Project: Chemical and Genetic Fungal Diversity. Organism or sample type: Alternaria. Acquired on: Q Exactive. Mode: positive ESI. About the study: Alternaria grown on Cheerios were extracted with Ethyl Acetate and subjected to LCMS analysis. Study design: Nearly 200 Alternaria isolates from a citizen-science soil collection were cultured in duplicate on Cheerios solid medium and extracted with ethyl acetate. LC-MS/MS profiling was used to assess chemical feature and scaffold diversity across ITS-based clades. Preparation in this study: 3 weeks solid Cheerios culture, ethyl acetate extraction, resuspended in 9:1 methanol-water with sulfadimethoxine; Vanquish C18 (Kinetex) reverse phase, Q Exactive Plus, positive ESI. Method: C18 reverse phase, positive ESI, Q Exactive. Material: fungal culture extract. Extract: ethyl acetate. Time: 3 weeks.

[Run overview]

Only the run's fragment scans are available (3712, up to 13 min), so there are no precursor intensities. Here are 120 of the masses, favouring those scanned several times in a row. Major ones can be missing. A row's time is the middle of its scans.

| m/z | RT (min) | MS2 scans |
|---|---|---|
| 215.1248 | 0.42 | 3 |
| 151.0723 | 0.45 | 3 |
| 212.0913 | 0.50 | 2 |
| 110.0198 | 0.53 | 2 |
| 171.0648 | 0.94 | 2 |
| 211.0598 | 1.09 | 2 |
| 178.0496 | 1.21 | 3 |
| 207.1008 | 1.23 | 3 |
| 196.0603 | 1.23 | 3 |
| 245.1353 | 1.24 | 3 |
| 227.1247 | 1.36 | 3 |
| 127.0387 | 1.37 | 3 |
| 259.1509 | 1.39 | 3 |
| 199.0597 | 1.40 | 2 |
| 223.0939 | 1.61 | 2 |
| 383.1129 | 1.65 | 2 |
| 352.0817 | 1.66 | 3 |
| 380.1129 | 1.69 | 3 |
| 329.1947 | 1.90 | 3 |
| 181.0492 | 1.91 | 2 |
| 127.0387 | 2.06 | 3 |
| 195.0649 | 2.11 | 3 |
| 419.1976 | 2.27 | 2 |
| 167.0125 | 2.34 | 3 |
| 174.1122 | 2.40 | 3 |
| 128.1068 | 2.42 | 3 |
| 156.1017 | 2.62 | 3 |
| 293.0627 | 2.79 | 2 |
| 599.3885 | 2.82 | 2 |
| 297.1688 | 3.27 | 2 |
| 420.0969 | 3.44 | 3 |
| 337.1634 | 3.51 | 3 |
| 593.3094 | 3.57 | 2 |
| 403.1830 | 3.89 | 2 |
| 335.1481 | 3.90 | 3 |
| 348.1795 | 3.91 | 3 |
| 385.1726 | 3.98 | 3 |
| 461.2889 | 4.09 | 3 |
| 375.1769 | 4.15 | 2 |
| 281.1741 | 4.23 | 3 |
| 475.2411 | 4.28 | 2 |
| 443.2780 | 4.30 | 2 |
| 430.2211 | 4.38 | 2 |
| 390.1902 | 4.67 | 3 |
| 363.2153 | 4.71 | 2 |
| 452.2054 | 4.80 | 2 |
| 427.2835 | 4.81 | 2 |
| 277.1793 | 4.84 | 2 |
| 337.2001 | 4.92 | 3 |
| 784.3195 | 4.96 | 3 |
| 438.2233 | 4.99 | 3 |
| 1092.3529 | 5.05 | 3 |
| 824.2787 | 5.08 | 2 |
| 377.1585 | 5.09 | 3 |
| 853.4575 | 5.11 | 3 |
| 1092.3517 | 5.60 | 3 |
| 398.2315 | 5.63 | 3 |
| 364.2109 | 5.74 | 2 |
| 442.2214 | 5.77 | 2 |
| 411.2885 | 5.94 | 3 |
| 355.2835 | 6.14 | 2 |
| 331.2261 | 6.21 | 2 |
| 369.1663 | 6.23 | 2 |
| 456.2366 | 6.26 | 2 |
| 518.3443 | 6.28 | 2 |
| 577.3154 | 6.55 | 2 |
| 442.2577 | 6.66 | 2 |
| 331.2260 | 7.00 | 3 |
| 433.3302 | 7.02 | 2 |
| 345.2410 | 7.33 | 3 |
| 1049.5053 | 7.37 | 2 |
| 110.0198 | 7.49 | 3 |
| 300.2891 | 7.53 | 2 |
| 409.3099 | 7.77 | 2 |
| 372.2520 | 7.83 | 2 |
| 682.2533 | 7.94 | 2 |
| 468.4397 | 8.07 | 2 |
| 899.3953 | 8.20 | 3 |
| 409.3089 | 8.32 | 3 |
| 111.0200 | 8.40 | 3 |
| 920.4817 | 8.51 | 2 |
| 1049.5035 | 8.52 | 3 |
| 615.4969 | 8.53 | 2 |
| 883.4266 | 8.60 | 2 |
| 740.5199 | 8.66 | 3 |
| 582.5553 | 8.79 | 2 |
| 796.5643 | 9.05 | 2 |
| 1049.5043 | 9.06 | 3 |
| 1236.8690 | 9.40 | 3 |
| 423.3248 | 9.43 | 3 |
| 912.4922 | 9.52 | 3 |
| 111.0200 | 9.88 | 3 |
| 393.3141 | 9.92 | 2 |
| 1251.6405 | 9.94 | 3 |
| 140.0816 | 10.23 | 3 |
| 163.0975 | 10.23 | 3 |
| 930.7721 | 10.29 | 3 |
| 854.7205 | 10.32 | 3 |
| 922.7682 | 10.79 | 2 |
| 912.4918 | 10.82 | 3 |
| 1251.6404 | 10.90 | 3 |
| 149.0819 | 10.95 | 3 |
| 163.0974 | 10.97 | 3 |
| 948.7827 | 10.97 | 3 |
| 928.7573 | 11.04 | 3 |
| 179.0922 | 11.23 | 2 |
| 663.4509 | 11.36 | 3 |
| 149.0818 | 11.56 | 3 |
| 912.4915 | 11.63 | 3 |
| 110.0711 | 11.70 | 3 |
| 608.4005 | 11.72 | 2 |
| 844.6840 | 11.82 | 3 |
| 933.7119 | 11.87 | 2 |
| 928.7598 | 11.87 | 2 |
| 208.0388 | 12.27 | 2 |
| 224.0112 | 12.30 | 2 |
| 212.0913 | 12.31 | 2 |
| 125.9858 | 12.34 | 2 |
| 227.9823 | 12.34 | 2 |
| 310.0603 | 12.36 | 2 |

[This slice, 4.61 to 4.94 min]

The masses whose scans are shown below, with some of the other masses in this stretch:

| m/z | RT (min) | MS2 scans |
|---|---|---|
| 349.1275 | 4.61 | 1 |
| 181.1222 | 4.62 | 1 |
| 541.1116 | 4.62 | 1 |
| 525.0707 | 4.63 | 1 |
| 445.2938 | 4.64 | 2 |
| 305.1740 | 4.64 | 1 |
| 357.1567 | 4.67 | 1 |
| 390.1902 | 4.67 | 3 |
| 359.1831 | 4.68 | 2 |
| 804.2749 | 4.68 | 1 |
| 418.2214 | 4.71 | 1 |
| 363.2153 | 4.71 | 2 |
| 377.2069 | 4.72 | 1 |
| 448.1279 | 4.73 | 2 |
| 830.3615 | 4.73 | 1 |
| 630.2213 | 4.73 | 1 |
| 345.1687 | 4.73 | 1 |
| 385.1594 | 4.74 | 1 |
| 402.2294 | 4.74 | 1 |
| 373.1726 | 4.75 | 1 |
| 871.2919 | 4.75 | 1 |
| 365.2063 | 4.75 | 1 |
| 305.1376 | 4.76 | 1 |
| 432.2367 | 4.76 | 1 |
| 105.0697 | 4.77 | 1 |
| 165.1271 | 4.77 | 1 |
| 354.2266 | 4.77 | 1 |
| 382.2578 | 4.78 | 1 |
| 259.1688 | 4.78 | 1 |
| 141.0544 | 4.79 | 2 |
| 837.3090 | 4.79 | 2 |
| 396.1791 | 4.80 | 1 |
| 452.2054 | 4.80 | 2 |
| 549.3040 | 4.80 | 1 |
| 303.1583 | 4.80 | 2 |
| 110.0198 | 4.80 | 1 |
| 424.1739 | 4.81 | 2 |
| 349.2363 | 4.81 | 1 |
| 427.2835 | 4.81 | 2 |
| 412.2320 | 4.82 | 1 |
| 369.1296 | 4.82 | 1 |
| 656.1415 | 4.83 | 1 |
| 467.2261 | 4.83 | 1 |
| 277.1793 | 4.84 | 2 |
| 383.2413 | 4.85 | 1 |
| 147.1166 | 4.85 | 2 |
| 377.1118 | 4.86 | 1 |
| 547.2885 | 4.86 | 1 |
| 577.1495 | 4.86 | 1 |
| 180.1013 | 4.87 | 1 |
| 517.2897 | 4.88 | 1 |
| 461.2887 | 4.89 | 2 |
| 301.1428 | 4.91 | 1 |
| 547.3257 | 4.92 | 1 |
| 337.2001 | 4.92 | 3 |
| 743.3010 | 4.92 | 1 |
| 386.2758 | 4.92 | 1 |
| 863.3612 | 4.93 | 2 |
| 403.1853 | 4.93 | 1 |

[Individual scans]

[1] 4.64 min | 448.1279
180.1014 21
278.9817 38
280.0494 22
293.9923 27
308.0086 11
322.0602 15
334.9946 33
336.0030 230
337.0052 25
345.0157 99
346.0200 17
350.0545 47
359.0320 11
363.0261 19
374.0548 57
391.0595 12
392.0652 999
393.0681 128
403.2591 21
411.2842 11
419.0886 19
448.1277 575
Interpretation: Likely metal adduct ion.

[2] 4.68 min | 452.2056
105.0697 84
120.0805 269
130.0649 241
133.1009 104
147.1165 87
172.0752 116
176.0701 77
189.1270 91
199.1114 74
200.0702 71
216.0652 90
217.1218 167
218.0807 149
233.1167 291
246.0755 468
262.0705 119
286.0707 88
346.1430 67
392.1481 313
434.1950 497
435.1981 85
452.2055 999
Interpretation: Composition C26H30NO6+; not identified further.
Annotated peaks:
105.0697 = C8H9+
120.0805 = C8H10N+
130.0649 = C9H8N+
133.1009 = C10H13+
147.1165 = C11H15+
172.0752 = C11H10NO+
176.0701 = C10H10NO2+
189.1270 = C13H17O+
199.1114 = C14H15O+
200.0702 = C12H10NO2+
216.0652 = C12H10NO3+
217.1218 = C14H17O2+
218.0807 = C12H12NO3+
233.1167 = C14H17O3+
246.0755 = C13H12NO4+
262.0705 = C13H12NO5+
286.0707 = C15H12NO5+
346.1430 = C22H20NO3+
392.1481 = C23H22NO5+ (C3H8O lost)
434.1950 = C26H28NO5+ (H2O lost)
452.2055 = precursor

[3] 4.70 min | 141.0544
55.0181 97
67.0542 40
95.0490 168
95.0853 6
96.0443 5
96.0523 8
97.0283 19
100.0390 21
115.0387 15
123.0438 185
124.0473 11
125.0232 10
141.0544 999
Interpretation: Composition C7H9O3+; not identified further.
Annotated peaks:
55.0181 = C3H3O+ (C4H6O2 lost)
67.0542 = C5H7+ (C2H2O3 lost)
95.0490 = C6H7O+ (CH2O2 lost)
97.0283 = C5H5O2+ (C2H4O lost)
115.0387 = C5H7O3+ (C2H2 lost)
123.0438 = C7H7O2+ (H2O lost)
125.0232 = C6H5O3+ (CH4 lost)
141.0544 = precursor

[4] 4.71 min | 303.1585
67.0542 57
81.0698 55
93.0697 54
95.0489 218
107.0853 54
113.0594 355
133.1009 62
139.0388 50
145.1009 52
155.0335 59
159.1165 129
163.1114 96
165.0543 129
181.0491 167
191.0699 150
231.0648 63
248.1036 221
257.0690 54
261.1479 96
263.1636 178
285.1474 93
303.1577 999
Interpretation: Composition C18H23O4+; not identified further.
Annotated peaks:
67.0542 = C5H7+
81.0698 = C6H9+
93.0697 = C7H9+
95.0489 = C6H7O+
107.0853 = C8H11+
113.0594 = C6H9O2+
133.1009 = C10H13+
139.0388 = C7H7O3+
145.1009 = C11H13+
155.0335 = C7H7O4+
159.1165 = C12H15+
163.1114 = C11H15O+
165.0543 = C9H9O3+
181.0491 = C9H9O4+
191.0699 = C11H11O3+
231.0648 = C13H11O4+ (C5H12 lost)
248.1036 = C14H16O4+•
261.1479 = C16H21O3+ (C2H2O lost)
285.1474 = C18H21O3+ (H2O lost)
303.1577 = precursor

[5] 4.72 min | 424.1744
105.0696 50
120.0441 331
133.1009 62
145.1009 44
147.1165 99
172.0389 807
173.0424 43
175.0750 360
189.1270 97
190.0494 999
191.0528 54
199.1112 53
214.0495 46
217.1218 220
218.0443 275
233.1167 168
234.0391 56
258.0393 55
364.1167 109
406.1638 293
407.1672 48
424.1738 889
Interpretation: Ion C24H26NO6+, likely [M+H]+ of C24H25NO6; structure open.
Annotated peaks:
105.0696 = C8H9+
120.0441 = C7H6NO+
133.1009 = C10H13+
145.1009 = C11H13+
147.1165 = C11H15+
172.0389 = C10H6NO2+
175.0750 = C11H11O2+
189.1270 = C13H17O+
190.0494 = C10H8NO3+
199.1112 = C14H15O+
214.0495 = C12H8NO3+
217.1218 = C14H17O2+
218.0443 = C11H8NO4+
233.1167 = C14H17O3+
234.0391 = C11H8NO5+
258.0393 = C13H8NO5+
364.1167 = C21H18NO5+ (C3H8O lost)
406.1638 = C24H24NO5+ (H2O lost)
424.1738 = precursor

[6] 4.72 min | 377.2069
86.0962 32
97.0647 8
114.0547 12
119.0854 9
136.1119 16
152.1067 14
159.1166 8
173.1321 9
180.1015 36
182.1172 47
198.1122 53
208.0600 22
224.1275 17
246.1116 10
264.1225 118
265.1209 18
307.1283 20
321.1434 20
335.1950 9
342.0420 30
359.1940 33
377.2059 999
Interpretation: Formula candidates: C20H29N2O5+, score 0.80. Top candidate: [M+H]+ of C20H28N2O5. Under C20H29N2O5+: peaks explained: 335.1950 C18H27N2O4+, 321.1434 C16H21N2O5+, 307.1283 C15H19N2O5+, 265.1209 C18H17O2+, 264.1225 C14H18NO4+, 246.1116 C14H16NO3+, 224.1275 C12H18NO3+, 208.0600 C10H10NO4+, 198.1122 C10H16NO3+, 182.1172 C10H16NO2+, 180.1015 C10H14NO2+, 173.1321 C13H17+, 159.1166 C12H15+, 152.1067 C9H14NO+, 136.1119 C9H14N+, 119.0854 C9H11+, 114.0547 C5H8NO2+, 97.0647 C6H9O+, 86.0962 C5H12N+.

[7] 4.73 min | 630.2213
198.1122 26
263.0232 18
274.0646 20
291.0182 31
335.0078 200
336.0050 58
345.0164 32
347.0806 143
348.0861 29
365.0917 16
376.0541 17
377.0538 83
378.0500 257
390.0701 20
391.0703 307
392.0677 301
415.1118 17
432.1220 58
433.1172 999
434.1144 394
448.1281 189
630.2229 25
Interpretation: Formula candidates: C37H32N3O7+, score 0.13.

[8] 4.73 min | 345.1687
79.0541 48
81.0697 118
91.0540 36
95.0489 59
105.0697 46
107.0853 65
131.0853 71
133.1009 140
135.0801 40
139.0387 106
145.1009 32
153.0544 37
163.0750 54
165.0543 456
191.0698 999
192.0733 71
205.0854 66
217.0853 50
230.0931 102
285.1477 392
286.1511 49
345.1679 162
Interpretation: Composition C20H25O5+; not identified further.
Annotated peaks:
79.0541 = C6H7+
81.0697 = C6H9+
95.0489 = C6H7O+
105.0697 = C8H9+
107.0853 = C8H11+
131.0853 = C10H11+
133.1009 = C10H13+
139.0387 = C7H7O3+
163.0750 = C10H11O2+
165.0543 = C9H9O3+
191.0698 = C11H11O3+
205.0854 = C12H13O3+
217.0853 = C13H13O3+
230.0931 = C14H14O3+•
285.1477 = C18H21O3+ (C2H4O2 lost)
345.1679 = precursor

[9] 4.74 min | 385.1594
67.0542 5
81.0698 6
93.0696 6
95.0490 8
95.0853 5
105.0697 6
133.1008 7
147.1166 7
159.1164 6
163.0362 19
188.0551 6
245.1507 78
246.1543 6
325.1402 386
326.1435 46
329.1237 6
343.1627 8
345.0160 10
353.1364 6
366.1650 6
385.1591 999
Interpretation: Ion C20H26NaO6+, likely [M+Na]+ of C20H26O6; structure open.
Annotated peaks:
163.0362 = C7H8NaO3+
245.1507 = C14H22NaO2+
325.1402 = C18H22NaO4+ (C2H4O2 lost)
385.1591 = precursor
Ranked candidates for C20H26O6 [M+Na]+:
CC(=O)OC1C=CC(=O)C2(CC(=O)OC2C=C(C)CCCC(C)C=O)C1, p=0.14
miliusane XIV/XV, C=C(C)C(O)CCC(C)=CC1OC(=O)CC12CC(OC(C)=O)C=CC2=O, p=0.04
none of these, p=0.82

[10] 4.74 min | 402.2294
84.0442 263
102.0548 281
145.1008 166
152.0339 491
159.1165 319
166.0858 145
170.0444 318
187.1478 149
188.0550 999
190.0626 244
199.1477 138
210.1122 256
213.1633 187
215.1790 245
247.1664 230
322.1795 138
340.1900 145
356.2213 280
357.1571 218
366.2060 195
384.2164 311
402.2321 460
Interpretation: By mass alone: 170.0444 C7H8NO4+, 159.1165 C12H15+, 145.1008 C11H13+, 102.0548 C4H8NO2+, 84.0442 C4H6NO+. Often a marker: 84.0442 (glutamate or glutamine fragment); isomers are possible. Formula candidates: C20H36NO5S+, score 0.40.

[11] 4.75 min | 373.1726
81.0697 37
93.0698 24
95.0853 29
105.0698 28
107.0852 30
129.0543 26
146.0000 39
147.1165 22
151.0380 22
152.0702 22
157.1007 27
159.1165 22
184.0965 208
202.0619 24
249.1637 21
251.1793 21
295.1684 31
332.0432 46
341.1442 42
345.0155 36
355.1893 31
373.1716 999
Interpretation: By mass alone: 159.1165 C12H15+, 157.1007 C12H13+, 152.0702 C8H10NO2+, 147.1165 C11H15+, 129.0543 C6H9O3+, 107.0852 C8H11+, 105.0698 C8H9+, 95.0853 C7H11+, 93.0698 C7H9+, 81.0697 C6H9+.

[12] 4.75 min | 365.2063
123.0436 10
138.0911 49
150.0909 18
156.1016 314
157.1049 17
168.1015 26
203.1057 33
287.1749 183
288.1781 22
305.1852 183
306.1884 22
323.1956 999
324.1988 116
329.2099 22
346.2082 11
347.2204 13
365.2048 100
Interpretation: Ion formula probably C19H29N2O5+.
Annotated peaks:
138.0911 = C8H12NO+
156.1016 = C8H14NO2+
287.1749 = C17H23N2O2+ (C2H6O3 lost)
305.1852 = C17H25N2O3+ (C2H4O2 lost)
323.1956 = C17H27N2O4+ (C2H2O lost)
365.2048 = precursor

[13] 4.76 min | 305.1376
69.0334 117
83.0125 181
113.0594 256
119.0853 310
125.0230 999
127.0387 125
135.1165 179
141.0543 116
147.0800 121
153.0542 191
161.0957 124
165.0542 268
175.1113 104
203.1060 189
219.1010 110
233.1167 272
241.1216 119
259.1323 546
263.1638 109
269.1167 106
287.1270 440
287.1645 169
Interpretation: Composition C17H21O5+; not identified further.
Annotated peaks:
69.0334 = C4H5O+
83.0125 = C4H3O2+
113.0594 = C6H9O2+
119.0853 = C9H11+
125.0230 = C6H5O3+
127.0387 = C6H7O3+
135.1165 = C10H15+
141.0543 = C7H9O3+
147.0800 = C10H11O+
153.0542 = C8H9O3+
161.0957 = C11H13O+
165.0542 = C9H9O3+
175.1113 = C12H15O+
203.1060 = C13H15O2+
219.1010 = C13H15O3+ (C4H6O2 lost)
233.1167 = C14H17O3+ (C3H4O2 lost)
241.1216 = C16H17O2+ (CH2O2 + H2O lost)
259.1323 = C16H19O3+ (CH2O2 lost)
269.1167 = C17H17O3+ (2 H2O lost)
287.1270 = C17H19O4+ (H2O lost)

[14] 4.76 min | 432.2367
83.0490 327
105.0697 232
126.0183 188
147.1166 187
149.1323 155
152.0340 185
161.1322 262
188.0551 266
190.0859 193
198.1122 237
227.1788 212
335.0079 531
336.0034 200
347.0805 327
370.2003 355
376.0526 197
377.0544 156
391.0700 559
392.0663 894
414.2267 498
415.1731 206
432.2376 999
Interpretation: Ion formula probably C24H34NO6+. This scan alone may not settle the call.
Annotated peaks:
83.0490 = C5H7O+
105.0697 = C8H9+
126.0183 = C5H4NO3+
147.1166 = C11H15+
149.1323 = C11H17+
152.0340 = C7H6NO3+
161.1322 = C12H17+
188.0551 = C7H10NO5+
190.0859 = C11H12NO2+
198.1122 = C10H16NO3+
227.1788 = C17H23+
370.2003 = C22H28NO4+ (C2H6O2 lost)
414.2267 = C24H32NO5+ (H2O lost)
432.2376 = precursor

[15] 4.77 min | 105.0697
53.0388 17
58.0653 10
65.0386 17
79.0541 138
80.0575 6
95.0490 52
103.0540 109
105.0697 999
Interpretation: Composition C8H9+; not identified further.
Annotated peaks:
53.0388 = C4H5+ (C4H4 lost)
65.0386 = C5H5+ (C3H4 lost)
79.0541 = C6H7+ (C2H2 lost)
105.0697 = precursor

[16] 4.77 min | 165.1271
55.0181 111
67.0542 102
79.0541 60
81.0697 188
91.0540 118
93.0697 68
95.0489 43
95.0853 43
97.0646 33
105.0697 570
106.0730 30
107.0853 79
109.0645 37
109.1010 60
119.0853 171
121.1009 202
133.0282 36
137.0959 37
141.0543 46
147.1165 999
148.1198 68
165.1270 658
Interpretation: Composition C11H17O+; not identified further. Likely class: Organooxygen compounds.
Annotated peaks:
55.0181 = C3H3O+
67.0542 = C5H7+ (C6H10O lost)
79.0541 = C6H7+ (C5H10O lost)
81.0697 = C6H9+ (C5H8O lost)
91.0540 = C7H7+ (C4H10O lost)
93.0697 = C7H9+ (C4H8O lost)
95.0489 = C6H7O+ (C5H10 lost)
95.0853 = C7H11+ (C4H6O lost)
105.0697 = C8H9+ (C3H8O lost)
107.0853 = C8H11+ (C3H6O lost)
109.1010 = C8H13+ (C3H4O lost)
119.0853 = C9H11+ (C2H6O lost)
121.1009 = C9H13+ (C2H4O lost)
147.1165 = C11H15+ (H2O lost)
165.1270 = precursor

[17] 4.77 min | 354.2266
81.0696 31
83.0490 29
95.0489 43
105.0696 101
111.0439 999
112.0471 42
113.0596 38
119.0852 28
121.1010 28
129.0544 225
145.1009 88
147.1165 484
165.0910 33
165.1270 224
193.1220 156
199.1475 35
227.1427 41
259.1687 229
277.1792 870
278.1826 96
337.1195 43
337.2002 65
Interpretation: Ion C19H32NO5+, likely [M+NH4]+ of C19H28O5; structure open.
Annotated peaks:
95.0489 = C6H7O+
105.0696 = C8H9+
111.0439 = C6H7O2+
129.0544 = C6H9O3+
145.1009 = C11H13+
147.1165 = C11H15+
165.1270 = C11H17O+
193.1220 = C12H17O2+
227.1427 = C16H19O+
259.1687 = C17H23O2+
277.1792 = C17H25O3+ (C2H7NO2 lost)
337.2002 = C19H29O5+ (NH3 lost)

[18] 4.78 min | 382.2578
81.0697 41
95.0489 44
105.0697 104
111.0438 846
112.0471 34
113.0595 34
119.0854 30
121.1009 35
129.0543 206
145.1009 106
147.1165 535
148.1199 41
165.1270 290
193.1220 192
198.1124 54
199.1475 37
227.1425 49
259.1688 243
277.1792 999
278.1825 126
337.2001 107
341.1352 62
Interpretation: Ion C21H36NO5+, likely [M+NH4]+ of C21H32O5; structure open.
Annotated peaks:
81.0697 = C6H9+
95.0489 = C6H7O+
105.0697 = C8H9+
111.0438 = C6H7O2+
129.0543 = C6H9O3+
145.1009 = C11H13+
147.1165 = C11H15+
165.1270 = C11H17O+
193.1220 = C12H17O2+
198.1124 = C10H16NO3+
277.1792 = C17H25O3+
337.2001 = C19H29O5+ (C2H7N lost)

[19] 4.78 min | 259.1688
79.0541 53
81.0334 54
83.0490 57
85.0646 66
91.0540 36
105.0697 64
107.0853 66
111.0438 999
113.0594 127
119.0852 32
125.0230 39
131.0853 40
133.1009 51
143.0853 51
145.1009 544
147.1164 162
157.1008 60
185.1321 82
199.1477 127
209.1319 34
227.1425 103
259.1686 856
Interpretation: Composition C17H23O2+; not identified further.
Annotated peaks:
79.0541 = C6H7+
81.0334 = C5H5O+
83.0490 = C5H7O+
85.0646 = C5H9O+
105.0697 = C8H9+
107.0853 = C8H11+
111.0438 = C6H7O2+
113.0594 = C6H9O2+
131.0853 = C10H11+
133.1009 = C10H13+
143.0853 = C11H11+
145.1009 = C11H13+
147.1164 = C11H15+
157.1008 = C12H13+
185.1321 = C14H17+ (C3H6O2 lost)
199.1477 = C15H19+ (C2H4O2 lost)
227.1425 = C16H19O+ (CH4O lost)
259.1686 = precursor

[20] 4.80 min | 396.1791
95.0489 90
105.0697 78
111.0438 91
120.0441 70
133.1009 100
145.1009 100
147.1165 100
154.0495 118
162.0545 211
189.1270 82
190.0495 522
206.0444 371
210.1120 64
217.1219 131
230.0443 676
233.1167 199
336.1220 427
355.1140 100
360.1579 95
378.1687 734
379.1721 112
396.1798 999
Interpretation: Ion C23H26NO5+, likely [M+H]+ of C23H25NO5; structure open.
Annotated peaks:
95.0489 = C6H7O+
105.0697 = C8H9+
111.0438 = C6H7O2+
120.0441 = C7H6NO+
133.1009 = C10H13+
145.1009 = C11H13+
147.1165 = C11H15+
154.0495 = C7H8NO3+
162.0545 = C9H8NO2+
189.1270 = C13H17O+
190.0495 = C10H8NO3+
206.0444 = C10H8NO4+
210.1120 = C11H16NO3+
217.1219 = C14H17O2+
230.0443 = C12H8NO4+
233.1167 = C14H17O3+
336.1220 = C20H18NO4+ (C3H8O lost)
360.1579 = C23H22NO3+ (2 H2O lost)
378.1687 = C23H24NO4+ (H2O lost)
396.1798 = precursor

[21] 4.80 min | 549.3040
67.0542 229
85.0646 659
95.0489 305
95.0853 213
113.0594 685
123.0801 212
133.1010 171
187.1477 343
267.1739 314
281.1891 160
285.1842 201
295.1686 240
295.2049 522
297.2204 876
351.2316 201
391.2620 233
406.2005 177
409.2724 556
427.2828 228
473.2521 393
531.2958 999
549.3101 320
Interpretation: Precursor ion composition C30H45O9+; no structure assigned.
Annotated peaks:
67.0542 = C5H7+
85.0646 = C5H9O+
95.0489 = C6H7O+
95.0853 = C7H11+
113.0594 = C6H9O2+
123.0801 = C8H11O+
133.1010 = C10H13+
187.1477 = C14H19+
267.1739 = C19H23O+
281.1891 = C20H25O+
285.1842 = C19H25O2+
295.1686 = C20H23O2+
295.2049 = C21H27O+
297.2204 = C21H29O+
351.2316 = C24H31O2+
391.2620 = C27H35O2+
409.2724 = C27H37O3+
427.2828 = C27H39O4+
473.2521 = C27H37O7+ (C3H8O2 lost)
531.2958 = C30H43O8+ (H2O lost)
549.3101 = precursor

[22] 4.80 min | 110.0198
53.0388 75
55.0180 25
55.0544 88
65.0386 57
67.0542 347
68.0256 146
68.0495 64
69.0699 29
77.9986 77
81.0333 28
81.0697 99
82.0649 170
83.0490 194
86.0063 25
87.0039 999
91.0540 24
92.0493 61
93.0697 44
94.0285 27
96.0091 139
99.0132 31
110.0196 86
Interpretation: By mass alone: 65.0386 C5H5+.

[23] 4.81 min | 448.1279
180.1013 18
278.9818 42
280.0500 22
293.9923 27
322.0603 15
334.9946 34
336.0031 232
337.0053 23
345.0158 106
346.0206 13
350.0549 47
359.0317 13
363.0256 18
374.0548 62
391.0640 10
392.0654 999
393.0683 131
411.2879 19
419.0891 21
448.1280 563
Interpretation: Likely metal adduct ion.

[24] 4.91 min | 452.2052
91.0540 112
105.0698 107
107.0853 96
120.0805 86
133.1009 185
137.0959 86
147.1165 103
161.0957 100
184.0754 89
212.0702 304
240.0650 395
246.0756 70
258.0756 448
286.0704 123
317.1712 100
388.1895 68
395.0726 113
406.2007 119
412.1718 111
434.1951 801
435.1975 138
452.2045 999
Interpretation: Composition C26H30NO6+; not identified further.
Annotated peaks:
91.0540 = C7H7+
105.0698 = C8H9+
107.0853 = C8H11+
120.0805 = C8H10N+
133.1009 = C10H13+
137.0959 = C9H13O+
147.1165 = C11H15+
161.0957 = C11H13O+
184.0754 = C12H10NO+
212.0702 = C13H10NO2+
240.0650 = C14H10NO3+
246.0756 = C13H12NO4+
258.0756 = C14H12NO4+
286.0704 = C15H12NO5+
388.1895 = C25H26NO3+ (CH2O2 + H2O lost)
406.2007 = C25H28NO4+ (CH2O2 lost)
434.1951 = C26H28NO5+ (H2O lost)
452.2045 = precursor

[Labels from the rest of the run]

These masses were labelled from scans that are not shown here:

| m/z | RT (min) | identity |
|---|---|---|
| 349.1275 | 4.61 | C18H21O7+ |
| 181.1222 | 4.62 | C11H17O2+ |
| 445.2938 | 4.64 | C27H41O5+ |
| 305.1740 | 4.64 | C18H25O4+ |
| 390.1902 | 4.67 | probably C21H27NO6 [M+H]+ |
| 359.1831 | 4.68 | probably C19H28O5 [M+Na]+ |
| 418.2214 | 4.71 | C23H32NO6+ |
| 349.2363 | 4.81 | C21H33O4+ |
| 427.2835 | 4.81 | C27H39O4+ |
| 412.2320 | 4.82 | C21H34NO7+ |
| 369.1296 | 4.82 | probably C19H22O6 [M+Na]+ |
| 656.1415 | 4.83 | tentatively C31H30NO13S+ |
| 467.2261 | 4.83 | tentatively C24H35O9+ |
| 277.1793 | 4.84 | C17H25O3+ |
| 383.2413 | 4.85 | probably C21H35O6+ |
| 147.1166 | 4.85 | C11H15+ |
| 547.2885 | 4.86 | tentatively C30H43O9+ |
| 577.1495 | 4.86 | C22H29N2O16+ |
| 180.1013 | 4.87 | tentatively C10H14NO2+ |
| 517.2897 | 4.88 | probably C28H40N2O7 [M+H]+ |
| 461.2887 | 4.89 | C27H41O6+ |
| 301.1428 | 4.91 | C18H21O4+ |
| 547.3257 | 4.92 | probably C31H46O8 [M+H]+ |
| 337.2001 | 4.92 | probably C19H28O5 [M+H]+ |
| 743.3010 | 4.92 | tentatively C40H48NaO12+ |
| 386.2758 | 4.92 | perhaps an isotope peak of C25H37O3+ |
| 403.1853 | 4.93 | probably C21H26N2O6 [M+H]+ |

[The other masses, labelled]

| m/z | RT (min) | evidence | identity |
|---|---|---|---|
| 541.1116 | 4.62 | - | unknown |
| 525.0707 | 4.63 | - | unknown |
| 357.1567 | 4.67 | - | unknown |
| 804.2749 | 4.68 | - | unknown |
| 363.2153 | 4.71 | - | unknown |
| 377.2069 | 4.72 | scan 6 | unknown |
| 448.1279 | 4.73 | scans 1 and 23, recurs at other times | probably a metal adduct ion (perhaps background, or a peak's tail) |
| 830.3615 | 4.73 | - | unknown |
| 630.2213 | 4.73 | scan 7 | unknown |
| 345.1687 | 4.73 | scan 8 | C20H25O5+ |
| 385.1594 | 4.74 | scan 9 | probably C20H26O6 [M+Na]+ |
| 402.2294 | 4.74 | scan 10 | unknown |
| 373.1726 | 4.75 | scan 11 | unknown |
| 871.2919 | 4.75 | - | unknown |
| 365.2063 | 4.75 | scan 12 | tentatively C19H29N2O5+ |
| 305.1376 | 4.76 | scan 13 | C17H21O5+ |
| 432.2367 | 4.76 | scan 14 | tentatively C24H34NO6+ |
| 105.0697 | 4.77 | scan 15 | C8H9+ |
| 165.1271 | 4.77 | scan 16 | C11H17O+ |
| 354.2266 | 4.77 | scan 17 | probably C19H28O5 [M+NH4]+ |
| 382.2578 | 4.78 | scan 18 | probably C21H32O5 [M+NH4]+ |
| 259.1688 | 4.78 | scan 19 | C17H23O2+ |
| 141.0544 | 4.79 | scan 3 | C7H9O3+ |
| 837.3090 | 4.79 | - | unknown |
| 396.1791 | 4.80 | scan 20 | probably C23H25NO5 [M+H]+ |
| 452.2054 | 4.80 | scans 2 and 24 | C26H30NO6+ |
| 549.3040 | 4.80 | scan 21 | C30H45O9+ |
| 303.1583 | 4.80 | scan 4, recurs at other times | C18H23O4+ (perhaps background, or a peak's tail) |
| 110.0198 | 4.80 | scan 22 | unknown |
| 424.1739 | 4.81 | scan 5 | probably C24H25NO6 [M+H]+ |
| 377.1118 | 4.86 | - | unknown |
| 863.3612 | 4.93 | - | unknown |